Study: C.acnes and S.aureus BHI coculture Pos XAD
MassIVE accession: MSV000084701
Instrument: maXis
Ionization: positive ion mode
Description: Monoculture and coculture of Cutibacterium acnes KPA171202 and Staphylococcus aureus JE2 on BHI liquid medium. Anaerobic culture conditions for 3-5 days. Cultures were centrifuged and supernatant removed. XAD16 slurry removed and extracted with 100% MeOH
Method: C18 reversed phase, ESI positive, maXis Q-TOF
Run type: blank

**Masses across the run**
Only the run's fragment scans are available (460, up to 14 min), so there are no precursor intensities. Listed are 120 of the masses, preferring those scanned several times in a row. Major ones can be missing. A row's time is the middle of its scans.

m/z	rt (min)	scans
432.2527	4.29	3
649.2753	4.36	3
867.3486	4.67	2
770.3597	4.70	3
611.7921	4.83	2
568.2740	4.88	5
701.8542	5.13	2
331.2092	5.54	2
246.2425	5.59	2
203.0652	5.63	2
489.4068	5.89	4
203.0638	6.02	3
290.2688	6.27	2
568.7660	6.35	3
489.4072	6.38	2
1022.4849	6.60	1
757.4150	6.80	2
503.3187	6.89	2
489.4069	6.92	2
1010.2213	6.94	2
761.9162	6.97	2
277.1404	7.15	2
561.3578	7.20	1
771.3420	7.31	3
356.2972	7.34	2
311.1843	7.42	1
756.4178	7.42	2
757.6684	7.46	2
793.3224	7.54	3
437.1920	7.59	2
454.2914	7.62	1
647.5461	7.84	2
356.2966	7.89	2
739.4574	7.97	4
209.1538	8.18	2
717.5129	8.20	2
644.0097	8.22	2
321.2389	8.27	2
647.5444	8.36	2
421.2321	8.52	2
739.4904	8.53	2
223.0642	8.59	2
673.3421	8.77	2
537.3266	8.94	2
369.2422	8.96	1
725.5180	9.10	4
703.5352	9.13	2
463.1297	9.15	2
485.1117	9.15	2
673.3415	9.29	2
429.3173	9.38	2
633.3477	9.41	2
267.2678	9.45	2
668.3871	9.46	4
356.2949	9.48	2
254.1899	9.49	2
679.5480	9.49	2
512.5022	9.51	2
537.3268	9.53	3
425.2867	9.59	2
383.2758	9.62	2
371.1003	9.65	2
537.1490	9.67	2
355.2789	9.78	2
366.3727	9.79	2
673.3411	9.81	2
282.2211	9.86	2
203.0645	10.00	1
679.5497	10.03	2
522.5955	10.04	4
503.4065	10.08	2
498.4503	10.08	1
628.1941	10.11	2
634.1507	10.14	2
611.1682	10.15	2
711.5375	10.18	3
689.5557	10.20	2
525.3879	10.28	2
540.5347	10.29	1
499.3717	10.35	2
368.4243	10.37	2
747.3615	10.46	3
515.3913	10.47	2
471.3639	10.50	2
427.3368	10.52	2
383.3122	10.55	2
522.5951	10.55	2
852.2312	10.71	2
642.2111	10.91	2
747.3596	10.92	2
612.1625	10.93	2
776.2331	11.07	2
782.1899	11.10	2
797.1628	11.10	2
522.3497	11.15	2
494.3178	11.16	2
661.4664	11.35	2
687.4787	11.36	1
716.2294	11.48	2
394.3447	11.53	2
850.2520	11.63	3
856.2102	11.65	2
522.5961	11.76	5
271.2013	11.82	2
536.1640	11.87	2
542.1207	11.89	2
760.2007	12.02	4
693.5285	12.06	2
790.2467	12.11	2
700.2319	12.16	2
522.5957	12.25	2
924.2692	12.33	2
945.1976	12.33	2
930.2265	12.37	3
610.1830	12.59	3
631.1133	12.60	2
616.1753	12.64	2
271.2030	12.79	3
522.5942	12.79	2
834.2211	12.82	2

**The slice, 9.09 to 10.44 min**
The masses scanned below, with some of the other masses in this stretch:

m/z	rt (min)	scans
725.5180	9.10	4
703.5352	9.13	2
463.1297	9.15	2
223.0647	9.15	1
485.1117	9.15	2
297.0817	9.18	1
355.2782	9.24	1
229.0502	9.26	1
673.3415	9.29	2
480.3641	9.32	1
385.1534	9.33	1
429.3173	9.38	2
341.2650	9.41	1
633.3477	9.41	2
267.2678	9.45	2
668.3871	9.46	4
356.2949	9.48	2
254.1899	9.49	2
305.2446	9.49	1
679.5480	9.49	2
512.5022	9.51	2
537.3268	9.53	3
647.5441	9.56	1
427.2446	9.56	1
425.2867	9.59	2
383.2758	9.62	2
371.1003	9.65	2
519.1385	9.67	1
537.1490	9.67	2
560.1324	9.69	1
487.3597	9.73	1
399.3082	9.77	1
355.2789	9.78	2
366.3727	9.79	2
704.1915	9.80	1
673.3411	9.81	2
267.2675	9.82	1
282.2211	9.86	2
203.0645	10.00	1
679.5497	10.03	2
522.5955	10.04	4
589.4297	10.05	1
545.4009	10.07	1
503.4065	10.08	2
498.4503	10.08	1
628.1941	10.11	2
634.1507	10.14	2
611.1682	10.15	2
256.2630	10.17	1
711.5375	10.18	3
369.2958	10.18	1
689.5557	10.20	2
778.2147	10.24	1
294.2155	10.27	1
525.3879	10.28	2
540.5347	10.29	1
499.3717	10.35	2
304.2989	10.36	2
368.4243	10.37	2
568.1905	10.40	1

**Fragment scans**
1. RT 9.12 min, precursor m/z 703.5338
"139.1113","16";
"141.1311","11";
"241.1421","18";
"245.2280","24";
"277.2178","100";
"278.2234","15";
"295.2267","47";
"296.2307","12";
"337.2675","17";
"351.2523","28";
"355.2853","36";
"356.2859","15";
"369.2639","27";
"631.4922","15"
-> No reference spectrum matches. No formula scored well.

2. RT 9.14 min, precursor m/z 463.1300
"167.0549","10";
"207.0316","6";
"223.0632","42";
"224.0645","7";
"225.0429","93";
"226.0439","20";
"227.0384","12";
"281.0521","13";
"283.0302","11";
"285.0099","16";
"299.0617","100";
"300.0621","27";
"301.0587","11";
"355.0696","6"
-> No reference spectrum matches. No formula scored well.

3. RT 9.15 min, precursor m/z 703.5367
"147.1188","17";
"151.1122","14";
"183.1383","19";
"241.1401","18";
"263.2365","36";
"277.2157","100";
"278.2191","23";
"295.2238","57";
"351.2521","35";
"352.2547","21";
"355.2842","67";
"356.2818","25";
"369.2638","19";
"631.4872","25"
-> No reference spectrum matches. No formula scored well. Small ions: 151.1122 C10H15O+.

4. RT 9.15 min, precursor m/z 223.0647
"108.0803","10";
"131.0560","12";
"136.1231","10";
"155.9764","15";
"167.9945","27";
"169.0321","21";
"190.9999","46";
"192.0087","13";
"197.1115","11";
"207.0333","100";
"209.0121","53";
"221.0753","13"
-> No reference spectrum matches. No formula scored well. Losses from the precursor: 3 H2O to 169.0321. Small ions: 108.0803 C7H10N+.

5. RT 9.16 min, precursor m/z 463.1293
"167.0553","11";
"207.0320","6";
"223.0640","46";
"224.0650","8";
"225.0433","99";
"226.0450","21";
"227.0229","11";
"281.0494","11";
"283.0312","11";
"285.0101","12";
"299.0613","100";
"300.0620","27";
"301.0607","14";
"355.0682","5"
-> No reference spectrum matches. No formula scored well.

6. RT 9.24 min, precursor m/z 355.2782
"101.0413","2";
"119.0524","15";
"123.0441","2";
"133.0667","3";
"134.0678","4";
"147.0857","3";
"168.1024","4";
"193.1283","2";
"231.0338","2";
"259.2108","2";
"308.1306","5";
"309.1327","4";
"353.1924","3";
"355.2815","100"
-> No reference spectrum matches. No formula scored well. Small ions: 123.0441 C7H7O2+.

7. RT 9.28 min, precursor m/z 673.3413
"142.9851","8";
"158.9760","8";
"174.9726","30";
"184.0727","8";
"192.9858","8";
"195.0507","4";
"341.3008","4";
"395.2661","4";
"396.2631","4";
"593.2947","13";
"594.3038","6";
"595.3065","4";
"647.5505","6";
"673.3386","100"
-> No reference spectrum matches. No formula scored well.

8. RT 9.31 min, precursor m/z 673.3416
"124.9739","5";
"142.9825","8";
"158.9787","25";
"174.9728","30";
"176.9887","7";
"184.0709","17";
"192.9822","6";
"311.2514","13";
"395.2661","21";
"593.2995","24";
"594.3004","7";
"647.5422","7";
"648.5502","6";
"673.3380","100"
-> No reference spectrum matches. No formula scored well.

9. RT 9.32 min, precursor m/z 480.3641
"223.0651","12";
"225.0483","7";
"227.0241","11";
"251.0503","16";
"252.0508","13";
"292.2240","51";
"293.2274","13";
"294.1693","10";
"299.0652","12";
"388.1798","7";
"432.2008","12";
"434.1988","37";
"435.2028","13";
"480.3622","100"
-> Best ion formula, uncertain: C26H51NNaO5+.

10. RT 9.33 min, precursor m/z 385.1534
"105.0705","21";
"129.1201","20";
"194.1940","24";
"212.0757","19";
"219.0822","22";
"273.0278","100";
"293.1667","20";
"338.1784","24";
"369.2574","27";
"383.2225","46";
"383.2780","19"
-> Tentatively 2-Ethylhexyl diphenyl phosphate, CCCCC(CC)COP(=O)(Oc1ccccc1)Oc1ccccc1 (C20H27O4P, [M+Na]+).

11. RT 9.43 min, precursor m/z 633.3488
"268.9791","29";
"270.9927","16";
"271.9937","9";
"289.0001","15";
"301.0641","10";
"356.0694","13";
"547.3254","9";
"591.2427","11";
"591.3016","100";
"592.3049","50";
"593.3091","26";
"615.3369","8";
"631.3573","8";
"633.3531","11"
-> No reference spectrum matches. Ranked ion formulas (unconfirmed): C32H49N4O9+ 0.09. Losses from the precursor: C3H6 to 591.3016.

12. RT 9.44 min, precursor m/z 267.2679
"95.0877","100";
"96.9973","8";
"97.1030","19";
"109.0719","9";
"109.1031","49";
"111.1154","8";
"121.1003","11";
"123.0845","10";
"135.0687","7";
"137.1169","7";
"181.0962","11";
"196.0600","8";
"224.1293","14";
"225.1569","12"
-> The ion is C18H35O+. Much of the strong signal is not assigned to this ion.

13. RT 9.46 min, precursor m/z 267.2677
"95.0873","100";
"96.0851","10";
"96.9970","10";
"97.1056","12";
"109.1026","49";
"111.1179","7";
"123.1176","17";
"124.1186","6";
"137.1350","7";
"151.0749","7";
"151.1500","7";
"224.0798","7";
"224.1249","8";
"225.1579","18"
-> Ion C18H35O+, likely [M+H]+ of C18H34O; structure open. Much of the strong signal is not assigned to this ion.

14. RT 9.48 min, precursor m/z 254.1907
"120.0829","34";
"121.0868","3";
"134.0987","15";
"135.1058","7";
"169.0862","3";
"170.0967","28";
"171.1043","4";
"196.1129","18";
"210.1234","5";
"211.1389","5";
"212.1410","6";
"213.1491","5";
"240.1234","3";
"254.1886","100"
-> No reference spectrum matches. No formula scored well. Small ions: 170.0967 C12H12N+.

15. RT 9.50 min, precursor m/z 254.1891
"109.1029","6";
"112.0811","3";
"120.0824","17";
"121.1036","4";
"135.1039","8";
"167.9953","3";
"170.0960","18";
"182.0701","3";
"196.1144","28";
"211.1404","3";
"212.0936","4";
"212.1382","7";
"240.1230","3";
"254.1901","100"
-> The ion is C18H24N+. This scan alone may not settle the call.

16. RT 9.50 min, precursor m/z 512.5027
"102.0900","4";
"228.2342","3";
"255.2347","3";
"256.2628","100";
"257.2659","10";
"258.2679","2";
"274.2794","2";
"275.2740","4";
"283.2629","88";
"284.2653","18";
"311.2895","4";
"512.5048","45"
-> The ion is C32H66NO3+. This scan alone may not settle the call. Estimated probability 0.92.

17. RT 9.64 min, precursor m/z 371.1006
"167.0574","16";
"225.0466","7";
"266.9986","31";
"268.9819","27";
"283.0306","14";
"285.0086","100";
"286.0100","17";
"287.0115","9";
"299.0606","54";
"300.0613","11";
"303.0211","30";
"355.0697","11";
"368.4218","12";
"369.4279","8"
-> Reads as siloxane background ion. Estimated probability 0.95.

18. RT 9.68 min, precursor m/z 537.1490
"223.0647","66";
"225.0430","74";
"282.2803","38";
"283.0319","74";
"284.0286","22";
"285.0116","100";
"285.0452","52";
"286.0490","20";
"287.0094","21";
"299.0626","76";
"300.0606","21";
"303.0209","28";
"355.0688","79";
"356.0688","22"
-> Reads as siloxane background ion. This scan alone may not settle the call. Estimated probability 0.93.

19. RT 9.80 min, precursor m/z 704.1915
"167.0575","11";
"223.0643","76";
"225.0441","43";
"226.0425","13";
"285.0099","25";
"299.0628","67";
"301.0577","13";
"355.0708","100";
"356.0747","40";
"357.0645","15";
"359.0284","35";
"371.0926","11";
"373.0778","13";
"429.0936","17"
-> Reads as siloxane background ion. Estimated probability 0.95.

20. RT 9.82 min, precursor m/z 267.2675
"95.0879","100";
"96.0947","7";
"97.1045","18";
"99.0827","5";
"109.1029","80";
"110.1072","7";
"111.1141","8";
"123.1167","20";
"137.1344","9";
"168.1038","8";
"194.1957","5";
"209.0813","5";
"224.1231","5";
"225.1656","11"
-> Best ion formula, uncertain: C18H35O+. The call may need more than this one scan. Much of the strong signal is not assigned to this ion.

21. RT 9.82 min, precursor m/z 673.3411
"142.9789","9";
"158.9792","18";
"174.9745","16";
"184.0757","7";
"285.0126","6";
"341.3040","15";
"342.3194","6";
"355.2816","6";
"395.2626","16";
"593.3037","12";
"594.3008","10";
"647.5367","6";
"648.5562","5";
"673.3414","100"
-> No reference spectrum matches. No formula scored well.

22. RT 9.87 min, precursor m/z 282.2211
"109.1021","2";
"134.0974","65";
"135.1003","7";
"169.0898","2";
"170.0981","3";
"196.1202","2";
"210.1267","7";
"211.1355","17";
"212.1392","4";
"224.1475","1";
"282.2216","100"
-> The ion is C20H28N+. This scan alone may not settle the call.

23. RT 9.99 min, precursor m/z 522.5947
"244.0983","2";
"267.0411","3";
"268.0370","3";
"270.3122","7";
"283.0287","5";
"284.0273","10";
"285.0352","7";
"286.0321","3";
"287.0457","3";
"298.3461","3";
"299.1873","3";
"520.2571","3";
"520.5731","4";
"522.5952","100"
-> Best ion formula, uncertain: C36H76N+.

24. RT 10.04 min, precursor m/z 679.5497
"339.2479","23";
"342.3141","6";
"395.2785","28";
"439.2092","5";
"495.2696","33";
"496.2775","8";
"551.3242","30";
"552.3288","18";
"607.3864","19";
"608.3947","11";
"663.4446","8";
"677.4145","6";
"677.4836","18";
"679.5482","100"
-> Reads as siloxane background ion. This scan alone may not settle the call. Estimated probability 0.88.

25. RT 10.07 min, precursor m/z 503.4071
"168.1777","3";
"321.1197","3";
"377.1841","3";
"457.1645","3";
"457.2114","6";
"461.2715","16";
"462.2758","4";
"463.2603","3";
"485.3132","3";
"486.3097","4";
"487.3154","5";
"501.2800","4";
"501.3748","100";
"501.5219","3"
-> Best ion formula, uncertain: C30H56NaO4+. Another ion of the same compound would help confirm this. Much of the strong signal is not assigned to this ion.

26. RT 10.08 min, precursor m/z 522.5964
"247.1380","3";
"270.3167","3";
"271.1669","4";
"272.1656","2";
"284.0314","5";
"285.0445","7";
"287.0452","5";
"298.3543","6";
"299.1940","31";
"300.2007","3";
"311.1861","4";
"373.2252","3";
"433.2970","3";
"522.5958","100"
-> Best ion formula, uncertain: C36H76N+.

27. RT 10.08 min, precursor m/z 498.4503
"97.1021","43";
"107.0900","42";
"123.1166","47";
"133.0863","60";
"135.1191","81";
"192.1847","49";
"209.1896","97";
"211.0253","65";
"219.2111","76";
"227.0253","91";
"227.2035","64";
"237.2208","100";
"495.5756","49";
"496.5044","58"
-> Peaks explained: 237.2208 C16H29O+, 219.2111 C16H27+, 209.1896 C14H25O+, 123.1166 C9H15+. Best ion formula, uncertain: C30H60NO4+. Much of the strong signal is not assigned to this ion.

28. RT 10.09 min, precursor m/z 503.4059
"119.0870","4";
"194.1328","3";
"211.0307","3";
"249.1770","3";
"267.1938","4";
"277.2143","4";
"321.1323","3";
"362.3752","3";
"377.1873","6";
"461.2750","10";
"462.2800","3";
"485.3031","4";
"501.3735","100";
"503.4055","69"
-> Best ion formula, uncertain: C30H56NaO4+. Another ion of the same compound would help confirm this.

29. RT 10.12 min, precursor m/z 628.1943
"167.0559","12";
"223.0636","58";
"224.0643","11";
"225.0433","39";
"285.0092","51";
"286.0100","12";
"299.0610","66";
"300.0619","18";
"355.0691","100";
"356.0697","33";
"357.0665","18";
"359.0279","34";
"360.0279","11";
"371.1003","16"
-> Reads as siloxane background ion. Estimated probability 0.95.

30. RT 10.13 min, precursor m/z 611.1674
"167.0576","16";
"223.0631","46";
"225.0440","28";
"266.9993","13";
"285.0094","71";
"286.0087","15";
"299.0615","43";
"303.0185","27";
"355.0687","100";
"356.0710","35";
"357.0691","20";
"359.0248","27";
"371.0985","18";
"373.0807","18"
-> Reads as siloxane background ion. Estimated probability 0.95.

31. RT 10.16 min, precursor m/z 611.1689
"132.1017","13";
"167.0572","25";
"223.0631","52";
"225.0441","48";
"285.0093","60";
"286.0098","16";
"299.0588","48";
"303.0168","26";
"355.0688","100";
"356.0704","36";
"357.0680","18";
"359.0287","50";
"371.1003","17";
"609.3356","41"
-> Reads as siloxane background ion. Estimated probability 0.95.

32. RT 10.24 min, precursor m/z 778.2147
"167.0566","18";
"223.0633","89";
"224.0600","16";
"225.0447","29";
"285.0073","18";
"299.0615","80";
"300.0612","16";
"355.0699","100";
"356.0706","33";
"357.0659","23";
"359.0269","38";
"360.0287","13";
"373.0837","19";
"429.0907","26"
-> Reads as siloxane background ion. Estimated probability 0.95.

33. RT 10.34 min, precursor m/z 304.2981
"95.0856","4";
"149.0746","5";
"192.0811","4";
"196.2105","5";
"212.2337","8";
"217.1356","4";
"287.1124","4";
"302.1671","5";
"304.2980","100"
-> Best ion formula, uncertain: C21H38N+.

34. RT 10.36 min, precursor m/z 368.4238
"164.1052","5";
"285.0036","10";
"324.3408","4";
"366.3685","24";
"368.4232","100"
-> Best ion formula, uncertain: C25H54N+.

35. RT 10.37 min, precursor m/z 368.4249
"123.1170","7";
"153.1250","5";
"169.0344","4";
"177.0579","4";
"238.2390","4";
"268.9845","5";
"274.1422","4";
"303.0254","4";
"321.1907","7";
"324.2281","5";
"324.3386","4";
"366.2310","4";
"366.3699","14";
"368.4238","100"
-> Best ion formula, uncertain: C25H54N+. This scan alone may not settle the call.

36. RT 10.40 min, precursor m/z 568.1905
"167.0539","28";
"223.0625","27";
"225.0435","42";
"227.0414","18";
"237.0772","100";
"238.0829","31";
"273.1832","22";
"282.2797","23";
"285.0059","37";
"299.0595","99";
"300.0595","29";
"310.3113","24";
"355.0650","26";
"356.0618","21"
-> Reads as siloxane background ion. Estimated probability 0.95.

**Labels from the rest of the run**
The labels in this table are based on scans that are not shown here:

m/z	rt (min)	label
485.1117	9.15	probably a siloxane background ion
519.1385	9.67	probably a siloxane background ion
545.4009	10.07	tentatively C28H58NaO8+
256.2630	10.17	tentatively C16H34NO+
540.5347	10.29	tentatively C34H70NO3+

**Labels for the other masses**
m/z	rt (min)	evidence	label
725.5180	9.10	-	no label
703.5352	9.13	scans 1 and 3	no label
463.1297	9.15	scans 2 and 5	no label
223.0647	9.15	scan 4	no label
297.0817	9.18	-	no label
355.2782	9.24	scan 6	no label
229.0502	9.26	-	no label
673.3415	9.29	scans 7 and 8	no label
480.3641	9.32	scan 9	tentatively C26H51NNaO5+
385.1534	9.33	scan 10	tentatively 2-Ethylhexyl diphenyl phosphate, C20H27O4P [M+Na]+, usually a lab contaminant
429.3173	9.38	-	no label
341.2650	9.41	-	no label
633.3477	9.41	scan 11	no label
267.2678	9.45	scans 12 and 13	probably C18H34O [M+H]+ (the spectrum may be mixed)
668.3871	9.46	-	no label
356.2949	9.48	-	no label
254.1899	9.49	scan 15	probably C18H24N+
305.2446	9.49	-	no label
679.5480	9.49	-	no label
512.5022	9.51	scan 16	probably C32H66NO3+
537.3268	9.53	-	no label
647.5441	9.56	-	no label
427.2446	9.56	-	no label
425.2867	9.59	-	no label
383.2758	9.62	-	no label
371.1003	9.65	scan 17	probably a siloxane background ion
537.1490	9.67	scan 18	probably a siloxane background ion
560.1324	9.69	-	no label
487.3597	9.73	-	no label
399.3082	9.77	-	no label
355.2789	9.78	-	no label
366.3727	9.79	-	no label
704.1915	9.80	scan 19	probably a siloxane background ion
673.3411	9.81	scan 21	no label
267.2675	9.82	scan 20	tentatively C18H35O+ (the spectrum may be mixed)
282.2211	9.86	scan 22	probably C20H28N+
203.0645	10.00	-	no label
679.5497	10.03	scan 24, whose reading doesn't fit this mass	no label
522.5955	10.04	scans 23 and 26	tentatively C36H76N+
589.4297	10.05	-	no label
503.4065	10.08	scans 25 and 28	tentatively C30H56NaO4+ (the spectrum may be mixed)
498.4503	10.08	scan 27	tentatively C30H60NO4+ (the spectrum may be mixed)
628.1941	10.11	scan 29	probably a siloxane background ion
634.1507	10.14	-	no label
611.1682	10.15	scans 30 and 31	probably a siloxane background ion
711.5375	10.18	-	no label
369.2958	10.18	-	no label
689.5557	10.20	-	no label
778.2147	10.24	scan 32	probably a siloxane background ion
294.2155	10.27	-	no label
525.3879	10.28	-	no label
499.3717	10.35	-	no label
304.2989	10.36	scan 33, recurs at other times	tentatively C21H38N+ (perhaps background, or a peak's tail)
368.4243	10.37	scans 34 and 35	tentatively C25H54N+
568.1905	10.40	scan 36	probably a siloxane background ion